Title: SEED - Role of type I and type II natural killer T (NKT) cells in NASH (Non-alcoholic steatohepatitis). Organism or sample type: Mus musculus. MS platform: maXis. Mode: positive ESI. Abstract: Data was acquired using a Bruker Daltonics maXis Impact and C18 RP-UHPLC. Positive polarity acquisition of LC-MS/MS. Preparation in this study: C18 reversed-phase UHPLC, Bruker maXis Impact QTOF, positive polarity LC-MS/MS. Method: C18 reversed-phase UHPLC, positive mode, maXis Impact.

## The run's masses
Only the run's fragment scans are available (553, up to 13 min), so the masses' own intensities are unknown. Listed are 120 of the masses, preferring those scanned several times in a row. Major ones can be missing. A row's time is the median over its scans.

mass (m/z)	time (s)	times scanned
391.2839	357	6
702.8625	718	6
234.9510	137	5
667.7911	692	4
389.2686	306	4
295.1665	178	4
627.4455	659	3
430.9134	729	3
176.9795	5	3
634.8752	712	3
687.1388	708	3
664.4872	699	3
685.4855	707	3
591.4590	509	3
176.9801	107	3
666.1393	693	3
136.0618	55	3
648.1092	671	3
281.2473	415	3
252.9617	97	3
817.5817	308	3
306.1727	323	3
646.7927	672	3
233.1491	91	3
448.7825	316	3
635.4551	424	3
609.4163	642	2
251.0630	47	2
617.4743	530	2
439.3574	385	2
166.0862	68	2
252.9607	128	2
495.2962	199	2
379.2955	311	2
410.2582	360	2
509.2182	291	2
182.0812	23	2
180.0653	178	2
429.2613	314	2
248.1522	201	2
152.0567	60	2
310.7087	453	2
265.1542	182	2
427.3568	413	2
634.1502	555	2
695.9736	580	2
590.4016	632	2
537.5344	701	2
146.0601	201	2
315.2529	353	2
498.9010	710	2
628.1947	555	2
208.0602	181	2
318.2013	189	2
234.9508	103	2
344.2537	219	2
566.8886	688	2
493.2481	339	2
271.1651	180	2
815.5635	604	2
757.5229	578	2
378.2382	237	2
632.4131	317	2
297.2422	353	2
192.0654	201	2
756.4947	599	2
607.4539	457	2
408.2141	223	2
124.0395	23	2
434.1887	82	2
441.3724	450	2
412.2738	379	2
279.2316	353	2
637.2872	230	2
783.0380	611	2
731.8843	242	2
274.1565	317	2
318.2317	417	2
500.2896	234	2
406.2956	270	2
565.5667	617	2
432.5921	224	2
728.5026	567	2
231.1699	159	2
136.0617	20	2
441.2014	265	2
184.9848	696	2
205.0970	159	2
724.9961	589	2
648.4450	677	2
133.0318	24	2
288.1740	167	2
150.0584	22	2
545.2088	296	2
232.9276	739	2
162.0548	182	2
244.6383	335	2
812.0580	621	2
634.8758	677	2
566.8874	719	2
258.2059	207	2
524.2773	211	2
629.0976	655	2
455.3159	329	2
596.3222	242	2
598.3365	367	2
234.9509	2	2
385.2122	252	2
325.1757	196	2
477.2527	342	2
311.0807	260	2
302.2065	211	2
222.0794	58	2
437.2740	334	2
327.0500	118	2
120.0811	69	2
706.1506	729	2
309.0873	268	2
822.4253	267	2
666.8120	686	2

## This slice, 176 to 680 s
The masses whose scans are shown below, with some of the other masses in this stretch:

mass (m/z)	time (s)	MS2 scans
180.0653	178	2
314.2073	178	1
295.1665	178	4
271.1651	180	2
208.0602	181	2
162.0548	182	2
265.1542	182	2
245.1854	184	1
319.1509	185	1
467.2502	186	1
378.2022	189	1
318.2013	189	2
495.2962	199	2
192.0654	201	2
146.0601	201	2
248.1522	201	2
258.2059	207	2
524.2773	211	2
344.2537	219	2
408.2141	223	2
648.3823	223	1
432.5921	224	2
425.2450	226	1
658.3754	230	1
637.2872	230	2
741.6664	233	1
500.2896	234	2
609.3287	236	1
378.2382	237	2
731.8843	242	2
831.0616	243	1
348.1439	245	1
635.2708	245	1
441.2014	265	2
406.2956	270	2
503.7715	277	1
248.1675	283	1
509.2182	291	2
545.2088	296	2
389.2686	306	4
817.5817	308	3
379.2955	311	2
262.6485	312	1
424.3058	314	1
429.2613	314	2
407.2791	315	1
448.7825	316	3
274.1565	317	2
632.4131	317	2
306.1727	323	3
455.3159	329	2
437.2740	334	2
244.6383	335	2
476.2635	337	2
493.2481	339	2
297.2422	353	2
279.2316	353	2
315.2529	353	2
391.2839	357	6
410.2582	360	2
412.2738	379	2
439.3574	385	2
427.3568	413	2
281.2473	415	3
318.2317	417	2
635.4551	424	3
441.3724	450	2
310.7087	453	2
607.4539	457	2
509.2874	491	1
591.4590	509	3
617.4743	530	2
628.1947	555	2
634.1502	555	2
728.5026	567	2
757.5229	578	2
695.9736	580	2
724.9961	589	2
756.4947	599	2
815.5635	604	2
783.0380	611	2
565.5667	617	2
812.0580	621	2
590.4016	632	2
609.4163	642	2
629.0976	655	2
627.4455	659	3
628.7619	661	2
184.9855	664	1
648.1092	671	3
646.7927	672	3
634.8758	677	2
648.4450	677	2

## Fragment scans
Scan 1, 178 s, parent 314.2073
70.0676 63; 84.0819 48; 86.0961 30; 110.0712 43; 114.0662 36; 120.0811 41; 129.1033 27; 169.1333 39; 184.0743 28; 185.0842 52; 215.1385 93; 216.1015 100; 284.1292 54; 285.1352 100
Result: The ion is C15H28N3O4+.

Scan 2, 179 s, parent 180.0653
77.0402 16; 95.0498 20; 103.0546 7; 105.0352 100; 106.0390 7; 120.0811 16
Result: [M+H]+ of C9H9NO3, probably Hippuric acid, O=C(O)CNC(=O)c1ccccc1. Much of the strong signal is not assigned to this ion.

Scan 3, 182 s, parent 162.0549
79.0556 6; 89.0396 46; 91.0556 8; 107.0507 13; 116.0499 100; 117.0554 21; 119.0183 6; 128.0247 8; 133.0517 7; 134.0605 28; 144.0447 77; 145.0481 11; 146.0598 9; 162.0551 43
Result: Likely formula C9H7NO2 ([M+H]+, ion C9H8NO2+). This scan alone may not settle the call. Confidence 0.93.
Possible structures for C9H7NO2 [M+H]+ (probability):
- 2,4-Quinolinediol, Oc1cc(O)c2ccccc2n1 (19%)
- 2,8-Quinolinediol, O=c1ccc2cccc(O)c2[nH]1 (5%)
- quinoline-2,6-diol, Oc1ccc2nc(O)ccc2c1 (4%)
- 7-hydroxy-1H-quinolin-2-one, O=c1ccc2ccc(O)cc2[nH]1 (3%)
- something else (69%)
Peaks:
- 162.0551: C9H8NO2+ (precursor)
- 144.0447: C9H6NO+ (H2O lost)
- 134.0605: C8H8NO+ (CO lost)
- 116.0499: C8H6N+ (CH2O2 lost)

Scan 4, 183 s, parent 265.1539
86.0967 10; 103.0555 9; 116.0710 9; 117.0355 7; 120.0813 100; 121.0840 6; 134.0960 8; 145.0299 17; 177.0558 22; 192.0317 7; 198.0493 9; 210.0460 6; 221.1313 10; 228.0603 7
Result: Likely formula C14H20N2O3 ([M+H]+, ion C14H21N2O3+). Confidence 0.81.
Peaks:
- 134.0960: C9H12N+
- 120.0813: C8H10N+
- 116.0710: C5H10NO2+
- 86.0967: C5H12N+

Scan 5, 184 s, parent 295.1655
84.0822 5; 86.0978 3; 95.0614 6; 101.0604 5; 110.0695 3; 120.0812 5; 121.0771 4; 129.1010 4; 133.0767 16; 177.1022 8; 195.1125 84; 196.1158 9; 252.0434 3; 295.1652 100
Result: Ion formula probably C15H23N2O4+. Confidence 0.61.
Peaks:
- 295.1652: C15H23N2O4+ (precursor)
- 195.1125: C10H15N2O2+
- 177.1022: C10H13N2O+
- 133.0767: C8H9N2+
- 121.0771: C7H9N2+
- 120.0812: C8H10N+
- 101.0604: C5H9O2+
- 95.0614: C5H7N2+

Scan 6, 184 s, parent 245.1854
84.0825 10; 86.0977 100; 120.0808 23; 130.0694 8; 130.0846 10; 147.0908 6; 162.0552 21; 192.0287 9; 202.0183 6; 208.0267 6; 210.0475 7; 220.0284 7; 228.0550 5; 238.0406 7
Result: Likely formula C12H24N2O3 ([M+H]+, ion C12H25N2O3+).

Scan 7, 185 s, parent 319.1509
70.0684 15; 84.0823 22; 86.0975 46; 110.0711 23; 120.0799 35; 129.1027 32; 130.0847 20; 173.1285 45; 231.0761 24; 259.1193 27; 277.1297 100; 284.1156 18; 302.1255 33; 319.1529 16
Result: Ion formula probably C14H19N6O3+. This scan alone may not settle the call. Confidence 0.75.
Peaks:
- 319.1529: C14H19N6O3+ (precursor)
- 302.1255: C14H16N5O3+ (NH3 lost)
- 277.1297: C13H17N4O3+ (CH2N2 lost)
- 259.1193: C13H15N4O2+ (CH4N2O lost)
- 231.0761: C12H11N2O3+ (C2H8N4 lost)
- 129.1027: C6H13N2O+
- 120.0799: C8H10N+
- 110.0711: C5H8N3+
- 86.0975: C5H12N+

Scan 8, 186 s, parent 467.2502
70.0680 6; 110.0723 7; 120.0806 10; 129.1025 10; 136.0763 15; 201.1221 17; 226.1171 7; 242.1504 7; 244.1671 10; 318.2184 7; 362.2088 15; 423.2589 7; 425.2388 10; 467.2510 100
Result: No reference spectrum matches. Formula: undetermined. Low-mass fragments fit 136.0763 C8H10NO+, 129.1025 C6H13N2O+, 120.0806 C8H10N+.

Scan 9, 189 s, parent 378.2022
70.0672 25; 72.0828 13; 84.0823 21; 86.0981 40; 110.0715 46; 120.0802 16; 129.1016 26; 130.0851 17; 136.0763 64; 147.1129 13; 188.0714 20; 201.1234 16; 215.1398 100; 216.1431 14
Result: Likely Tyr-Pro-Val, CC(C)C(NC(=O)C1CCCN1C(=O)C(N)Cc1ccc(O)cc1)C(=O)O or a close isomer (C19H27N3O5, [M+H]+). Confidence 0.72.
Peaks:
- 215.1398: C10H19N2O3+
- 201.1234: C9H17N2O3+
- 188.0714: C11H10NO2+
- 147.1129: C6H15N2O2+
- 136.0763: C8H10NO+
- 129.1016: C6H13N2O+
- 120.0802: C8H10N+
- 110.0715: C5H8N3+

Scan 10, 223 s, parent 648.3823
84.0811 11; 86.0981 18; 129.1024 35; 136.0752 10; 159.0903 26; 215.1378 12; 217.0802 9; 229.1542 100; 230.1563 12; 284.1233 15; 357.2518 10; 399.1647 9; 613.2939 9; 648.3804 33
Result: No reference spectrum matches. Formula: undetermined. Low-mass fragments fit 129.1024 C6H13N2O+, 84.0811 C5H10N+.

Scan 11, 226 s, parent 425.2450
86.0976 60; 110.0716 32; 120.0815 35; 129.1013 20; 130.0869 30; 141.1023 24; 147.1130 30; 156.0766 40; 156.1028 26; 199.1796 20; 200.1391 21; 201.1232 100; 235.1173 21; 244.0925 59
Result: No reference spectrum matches. Formula: undetermined. Low-mass fragments fit 156.0766 C6H10N3O2+, 147.1130 C6H15N2O2+, 141.1023 C7H13N2O+, 130.0869 C6H12NO2+, 110.0716 C5H8N3+.

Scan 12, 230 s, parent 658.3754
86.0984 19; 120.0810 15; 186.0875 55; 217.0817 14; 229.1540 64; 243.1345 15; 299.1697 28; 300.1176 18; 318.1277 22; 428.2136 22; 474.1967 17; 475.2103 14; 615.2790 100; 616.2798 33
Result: Likely formula C29H51N7O10 ([M+H]+, ion C29H52N7O10+). Confidence 0.93.
Peaks:
- 474.1967: C19H30N4O10+•
- 428.2136: C18H30N5O7+
- 318.1277: C24H16N+
- 299.1697: C12H27O8+
- 229.1540: C11H21N2O3+
- 217.0817: C8H13N2O5+
- 186.0875: C7H12N3O3+
- 120.0810: C8H10N+

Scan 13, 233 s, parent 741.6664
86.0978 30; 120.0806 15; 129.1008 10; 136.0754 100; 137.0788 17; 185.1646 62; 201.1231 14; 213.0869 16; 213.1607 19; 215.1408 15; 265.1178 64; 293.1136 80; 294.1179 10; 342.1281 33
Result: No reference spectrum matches. Formula: undetermined. Low-mass fragments fit 136.0754 C8H10NO+, 120.0806 C8H10N+.

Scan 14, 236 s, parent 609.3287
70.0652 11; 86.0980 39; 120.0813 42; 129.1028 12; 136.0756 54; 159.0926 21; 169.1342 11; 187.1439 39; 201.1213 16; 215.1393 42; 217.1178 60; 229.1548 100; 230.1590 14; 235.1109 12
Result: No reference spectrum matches. Formula: undetermined. Low-mass fragments fit 169.1342 C9H17N2O+, 136.0756 C8H10NO+, 129.1028 C6H13N2O+, 120.0813 C8H10N+, 70.0652 C4H8N+.

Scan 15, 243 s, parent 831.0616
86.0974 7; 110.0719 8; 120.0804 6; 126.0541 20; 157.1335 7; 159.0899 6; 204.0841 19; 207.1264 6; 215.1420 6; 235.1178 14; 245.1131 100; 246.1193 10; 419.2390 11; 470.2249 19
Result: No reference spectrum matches. Formula: undetermined. Low-mass fragments fit 157.1335 C8H17N2O+, 120.0804 C8H10N+.

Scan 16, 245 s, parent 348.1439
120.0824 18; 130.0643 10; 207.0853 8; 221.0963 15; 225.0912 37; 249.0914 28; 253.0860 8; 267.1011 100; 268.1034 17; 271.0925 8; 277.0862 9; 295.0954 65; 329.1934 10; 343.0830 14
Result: Ion formula probably C18H22NO6+. This spectrum alone may not be enough to confirm it. Confidence 0.60.
Peaks:
- 295.0954: C18H15O4+ (2 H2O + NH3 lost)
- 277.0862: C18H13O3+
- 267.1011: C17H15O3+
- 253.0860: C16H13O3+
- 249.0914: C17H13O2+
- 225.0912: C15H13O2+
- 221.0963: C16H13O+

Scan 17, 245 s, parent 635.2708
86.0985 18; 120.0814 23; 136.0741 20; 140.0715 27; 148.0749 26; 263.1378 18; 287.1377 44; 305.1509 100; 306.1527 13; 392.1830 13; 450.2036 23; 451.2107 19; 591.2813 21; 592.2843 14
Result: Ion formula probably C33H39N4O9+. Confidence 0.87.
Peaks:
- 591.2813: C32H39N4O7+ (CO2 lost)
- 451.2107: C27H31O6+
- 450.2036: C25H28N3O5+
- 305.1509: C16H21N2O4+
- 148.0749: C9H10NO+
- 140.0715: C7H10NO2+
- 136.0741: C6H8N4+•
- 120.0814: C8H10N+

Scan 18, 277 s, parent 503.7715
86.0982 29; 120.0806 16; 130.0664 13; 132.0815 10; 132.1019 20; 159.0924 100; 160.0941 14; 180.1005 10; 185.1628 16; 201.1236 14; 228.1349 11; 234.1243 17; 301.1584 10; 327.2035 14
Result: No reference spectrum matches. Formula: undetermined. Low-mass fragments fit 159.0924 C10H11N2+, 132.1019 C6H14NO2+, 132.0815 C9H10N+, 120.0806 C8H10N+.

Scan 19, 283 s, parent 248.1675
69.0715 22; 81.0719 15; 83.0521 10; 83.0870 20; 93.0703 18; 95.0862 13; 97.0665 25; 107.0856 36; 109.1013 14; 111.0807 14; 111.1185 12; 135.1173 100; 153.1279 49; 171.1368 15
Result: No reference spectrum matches. Tentative formulas, best first: C12H26NO2S+ 0.59. The first would be C12H25NO2S as [M+H]+. Under C12H26NO2S+: assigned product ions: 153.1279 C10H17O+, 135.1173 C10H15+, 111.0807 C7H11O+, 109.1013 C8H13+, 107.0856 C8H11+, 95.0862 C7H11+, 93.0703 C7H9+.

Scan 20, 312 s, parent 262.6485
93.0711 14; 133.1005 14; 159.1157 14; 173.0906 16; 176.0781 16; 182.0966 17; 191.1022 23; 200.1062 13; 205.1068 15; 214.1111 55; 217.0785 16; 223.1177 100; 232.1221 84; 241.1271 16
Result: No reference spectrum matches. Formula: undetermined.

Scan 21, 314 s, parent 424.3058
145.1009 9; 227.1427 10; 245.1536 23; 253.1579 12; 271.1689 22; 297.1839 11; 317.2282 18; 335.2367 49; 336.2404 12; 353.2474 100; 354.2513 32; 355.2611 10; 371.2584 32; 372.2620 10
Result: Tentatively 7-Ketodeoxycholic acid, CC(CCC(=O)O)C1CCC2C3C(=O)CC4CC(O)CCC4(C)C3CC(O)C12C (C24H38O5, [M+NH4]+). Confidence 0.66. Likely class: Steroids and steroid derivatives.
Possible structures for C24H38O5 [M+NH4]+ (probability):
- 7-Ketodeoxycholic acid, CC(CCC(=O)O)C1CCC2C3C(=O)CC4CC(O)CCC4(C)C3CC(O)C12C (66%)
- something else (34%)
Peaks:
- 371.2584: C24H35O3+ (2 H2O + NH3 lost)
- 353.2474: C24H33O2+
- 335.2367: C24H31O+
- 227.1427: C16H19O+
- 145.1009: C11H13+

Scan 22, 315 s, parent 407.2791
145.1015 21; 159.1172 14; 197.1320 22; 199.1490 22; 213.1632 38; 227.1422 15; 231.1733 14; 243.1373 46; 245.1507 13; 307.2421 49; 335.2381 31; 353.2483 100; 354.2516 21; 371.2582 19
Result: Elutes with scan 21, and together they fit one molecule, C24H38O5, as [M+NH4]+ there and [M+H]+ here. From this scan alone: [M+H]+ of 3-alpha-7-beta-12-keto (C24H38O5); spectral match. CC(CCC(=O)O)C1CCC2C3C(O)CC4CC(O)CCC4(C)C3CC(=O)C12C.
Peaks:
- 371.2582: C24H35O3+ (2 H2O lost)
- 353.2483: C24H33O2+ (3 H2O lost)
- 335.2381: C24H31O+
- 307.2421: C23H31+
- 213.1632: C16H21+
- 199.1490: C15H19+
- 197.1320: C15H17+
- 159.1172: C12H15+
- 145.1015: C11H13+

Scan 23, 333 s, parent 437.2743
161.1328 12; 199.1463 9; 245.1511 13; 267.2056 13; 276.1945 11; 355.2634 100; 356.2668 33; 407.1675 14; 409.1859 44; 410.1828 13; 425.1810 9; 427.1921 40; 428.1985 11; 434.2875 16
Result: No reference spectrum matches. Formula: undetermined. Low-mass fragments fit 161.1328 C12H17+.

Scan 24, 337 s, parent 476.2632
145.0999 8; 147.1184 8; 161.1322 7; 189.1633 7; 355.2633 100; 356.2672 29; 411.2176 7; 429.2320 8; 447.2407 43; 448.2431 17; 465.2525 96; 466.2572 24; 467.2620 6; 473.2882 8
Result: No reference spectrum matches. Formula: undetermined. Low-mass fragments fit 161.1322 C12H17+.

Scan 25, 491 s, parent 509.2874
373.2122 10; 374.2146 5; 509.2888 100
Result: The ion is C29H42NaO6+. This scan alone may not settle the call.

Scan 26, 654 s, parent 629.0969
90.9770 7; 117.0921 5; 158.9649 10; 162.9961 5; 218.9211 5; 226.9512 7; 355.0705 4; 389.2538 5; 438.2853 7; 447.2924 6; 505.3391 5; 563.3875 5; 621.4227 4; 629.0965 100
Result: Reads as inorganic or metal-containing ion. This scan alone may not settle the call. Confidence 0.74.

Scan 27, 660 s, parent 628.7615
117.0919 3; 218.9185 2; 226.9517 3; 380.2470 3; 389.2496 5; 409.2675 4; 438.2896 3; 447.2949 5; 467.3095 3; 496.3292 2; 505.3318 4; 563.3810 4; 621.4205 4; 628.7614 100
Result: Reads as inorganic or metal-containing ion. This scan alone may not settle the call. Confidence 0.78.

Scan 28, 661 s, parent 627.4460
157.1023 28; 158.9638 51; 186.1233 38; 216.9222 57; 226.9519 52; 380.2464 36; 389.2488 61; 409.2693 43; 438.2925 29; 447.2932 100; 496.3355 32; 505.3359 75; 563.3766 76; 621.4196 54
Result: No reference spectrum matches. Formula: undetermined.

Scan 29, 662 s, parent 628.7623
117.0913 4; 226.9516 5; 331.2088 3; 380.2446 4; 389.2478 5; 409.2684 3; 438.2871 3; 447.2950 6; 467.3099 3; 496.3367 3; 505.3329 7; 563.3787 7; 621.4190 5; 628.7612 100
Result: Reads as inorganic or metal-containing ion. This scan alone may not settle the call. Confidence 0.78.

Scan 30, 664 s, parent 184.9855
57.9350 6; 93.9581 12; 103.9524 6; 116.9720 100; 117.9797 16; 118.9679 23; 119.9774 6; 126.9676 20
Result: Reads as inorganic or metal-containing ion. Confidence 0.80.

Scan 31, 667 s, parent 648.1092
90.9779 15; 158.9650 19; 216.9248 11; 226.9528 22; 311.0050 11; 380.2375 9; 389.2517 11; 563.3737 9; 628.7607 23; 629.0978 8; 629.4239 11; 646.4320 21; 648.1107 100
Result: Reads as inorganic or metal-containing ion. This scan alone may not settle the call. Confidence 0.78.

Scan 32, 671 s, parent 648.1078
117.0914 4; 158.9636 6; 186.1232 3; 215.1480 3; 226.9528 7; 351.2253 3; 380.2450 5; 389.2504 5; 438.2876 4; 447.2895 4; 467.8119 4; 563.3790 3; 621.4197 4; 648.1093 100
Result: Reads as inorganic or metal-containing ion. This scan alone may not settle the call. Confidence 0.72.

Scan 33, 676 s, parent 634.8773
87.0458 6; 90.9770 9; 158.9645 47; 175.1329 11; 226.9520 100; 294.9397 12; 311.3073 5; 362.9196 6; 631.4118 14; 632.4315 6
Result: Reads as salt cluster ion. Confidence 0.80.

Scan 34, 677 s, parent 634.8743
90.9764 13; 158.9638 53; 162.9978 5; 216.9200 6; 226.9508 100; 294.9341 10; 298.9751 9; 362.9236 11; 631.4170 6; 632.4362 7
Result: Reads as salt cluster ion. Confidence 0.80.

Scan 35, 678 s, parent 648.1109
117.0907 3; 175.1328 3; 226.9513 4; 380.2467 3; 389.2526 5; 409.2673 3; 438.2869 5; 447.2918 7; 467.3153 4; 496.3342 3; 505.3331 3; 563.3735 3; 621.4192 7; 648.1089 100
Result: Reads as inorganic or metal-containing ion. This scan alone may not settle the call. Confidence 0.77.

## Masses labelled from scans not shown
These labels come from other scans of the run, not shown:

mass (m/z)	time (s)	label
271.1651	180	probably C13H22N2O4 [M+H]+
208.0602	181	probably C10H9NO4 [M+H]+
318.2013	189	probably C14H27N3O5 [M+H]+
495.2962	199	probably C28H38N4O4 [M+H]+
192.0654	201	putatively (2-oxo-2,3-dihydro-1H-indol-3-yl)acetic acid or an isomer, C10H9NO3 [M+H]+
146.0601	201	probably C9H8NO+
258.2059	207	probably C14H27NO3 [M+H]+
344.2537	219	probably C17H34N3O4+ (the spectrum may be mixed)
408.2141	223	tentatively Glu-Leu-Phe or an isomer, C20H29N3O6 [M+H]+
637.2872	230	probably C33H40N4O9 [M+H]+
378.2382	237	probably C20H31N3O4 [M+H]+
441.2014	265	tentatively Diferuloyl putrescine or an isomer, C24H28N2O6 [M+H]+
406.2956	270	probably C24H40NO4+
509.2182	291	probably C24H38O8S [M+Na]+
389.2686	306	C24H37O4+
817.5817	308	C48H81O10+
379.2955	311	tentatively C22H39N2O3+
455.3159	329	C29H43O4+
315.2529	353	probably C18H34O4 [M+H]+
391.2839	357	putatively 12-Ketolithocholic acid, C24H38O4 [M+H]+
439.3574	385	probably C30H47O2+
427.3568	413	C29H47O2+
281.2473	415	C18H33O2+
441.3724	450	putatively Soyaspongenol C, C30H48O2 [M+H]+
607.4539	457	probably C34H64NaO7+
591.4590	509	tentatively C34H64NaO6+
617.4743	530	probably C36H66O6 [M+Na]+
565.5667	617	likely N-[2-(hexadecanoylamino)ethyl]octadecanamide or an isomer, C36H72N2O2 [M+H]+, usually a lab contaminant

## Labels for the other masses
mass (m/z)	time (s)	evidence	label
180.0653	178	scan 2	likely Hippuric acid, C9H9NO3 [M+H]+ (the spectrum may be mixed)
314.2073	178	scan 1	probably C15H28N3O4+
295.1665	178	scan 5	tentatively C15H23N2O4+
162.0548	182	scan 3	probably C9H7NO2 [M+H]+
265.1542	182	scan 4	probably C14H20N2O3 [M+H]+
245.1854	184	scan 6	probably C12H24N2O3 [M+H]+
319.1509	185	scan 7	tentatively C14H19N6O3+
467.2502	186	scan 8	unlabelled
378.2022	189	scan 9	likely Tyr-Pro-Val or an isomer, C19H27N3O5 [M+H]+
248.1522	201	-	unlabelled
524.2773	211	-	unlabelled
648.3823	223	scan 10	unlabelled
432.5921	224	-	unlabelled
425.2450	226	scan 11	unlabelled
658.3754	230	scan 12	probably C29H51N7O10 [M+H]+
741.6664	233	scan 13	unlabelled
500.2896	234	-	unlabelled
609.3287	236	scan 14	unlabelled
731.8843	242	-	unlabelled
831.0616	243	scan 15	unlabelled
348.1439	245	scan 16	tentatively C18H22NO6+
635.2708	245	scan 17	tentatively C33H39N4O9+
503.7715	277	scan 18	unlabelled
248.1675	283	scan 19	unlabelled
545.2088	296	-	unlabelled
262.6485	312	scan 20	unlabelled
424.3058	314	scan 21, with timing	tentatively 7-Ketodeoxycholic acid, C24H38O5 [M+NH4]+, though it may just be [M+NH4]+ of the molecule that gives 407.2791 (putatively 3-alpha-7-beta-12-keto)
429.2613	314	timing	probably [M+Na]+ of the molecule that gives 407.2791 (putatively 3-alpha-7-beta-12-keto)
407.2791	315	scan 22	putatively 3-alpha-7-beta-12-keto, C24H38O5 [M+H]+
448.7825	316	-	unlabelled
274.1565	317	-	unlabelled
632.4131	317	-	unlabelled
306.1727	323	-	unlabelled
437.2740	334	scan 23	unlabelled
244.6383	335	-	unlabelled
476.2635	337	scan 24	unlabelled
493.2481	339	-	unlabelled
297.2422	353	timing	probably [M+H-H2O]+ of the molecule that gives 315.2529 (C18H34O4)
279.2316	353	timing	probably [M+H-2H2O]+ of the molecule that gives 315.2529 (C18H34O4)
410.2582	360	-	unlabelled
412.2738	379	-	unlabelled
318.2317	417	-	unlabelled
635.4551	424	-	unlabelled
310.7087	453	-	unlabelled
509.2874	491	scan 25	probably C29H42NaO6+
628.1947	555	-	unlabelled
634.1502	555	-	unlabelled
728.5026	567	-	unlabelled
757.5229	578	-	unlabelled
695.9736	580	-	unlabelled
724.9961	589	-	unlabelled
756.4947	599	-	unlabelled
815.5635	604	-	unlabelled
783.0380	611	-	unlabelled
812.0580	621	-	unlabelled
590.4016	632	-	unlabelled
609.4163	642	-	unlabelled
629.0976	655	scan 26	probably an inorganic or metal-containing ion
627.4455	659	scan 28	unlabelled
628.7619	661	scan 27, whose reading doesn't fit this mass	unlabelled
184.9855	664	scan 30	probably an inorganic or metal-containing ion
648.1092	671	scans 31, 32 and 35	probably an inorganic or metal-containing ion
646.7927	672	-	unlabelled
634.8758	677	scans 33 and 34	probably a salt cluster ion
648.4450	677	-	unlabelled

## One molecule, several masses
- At 315 s, 2 masses probably come from one molecule, putatively 3-alpha-7-beta-12-keto (C24H38O5): 407.2791 [M+H]+ and 429.2613 [M+Na]+.
- At 353 s, 3 masses probably come from one molecule, C18H34O4: 315.2529 [M+H]+, 297.2422 [M+H-H2O]+ and 279.2316 [M+H-2H2O]+.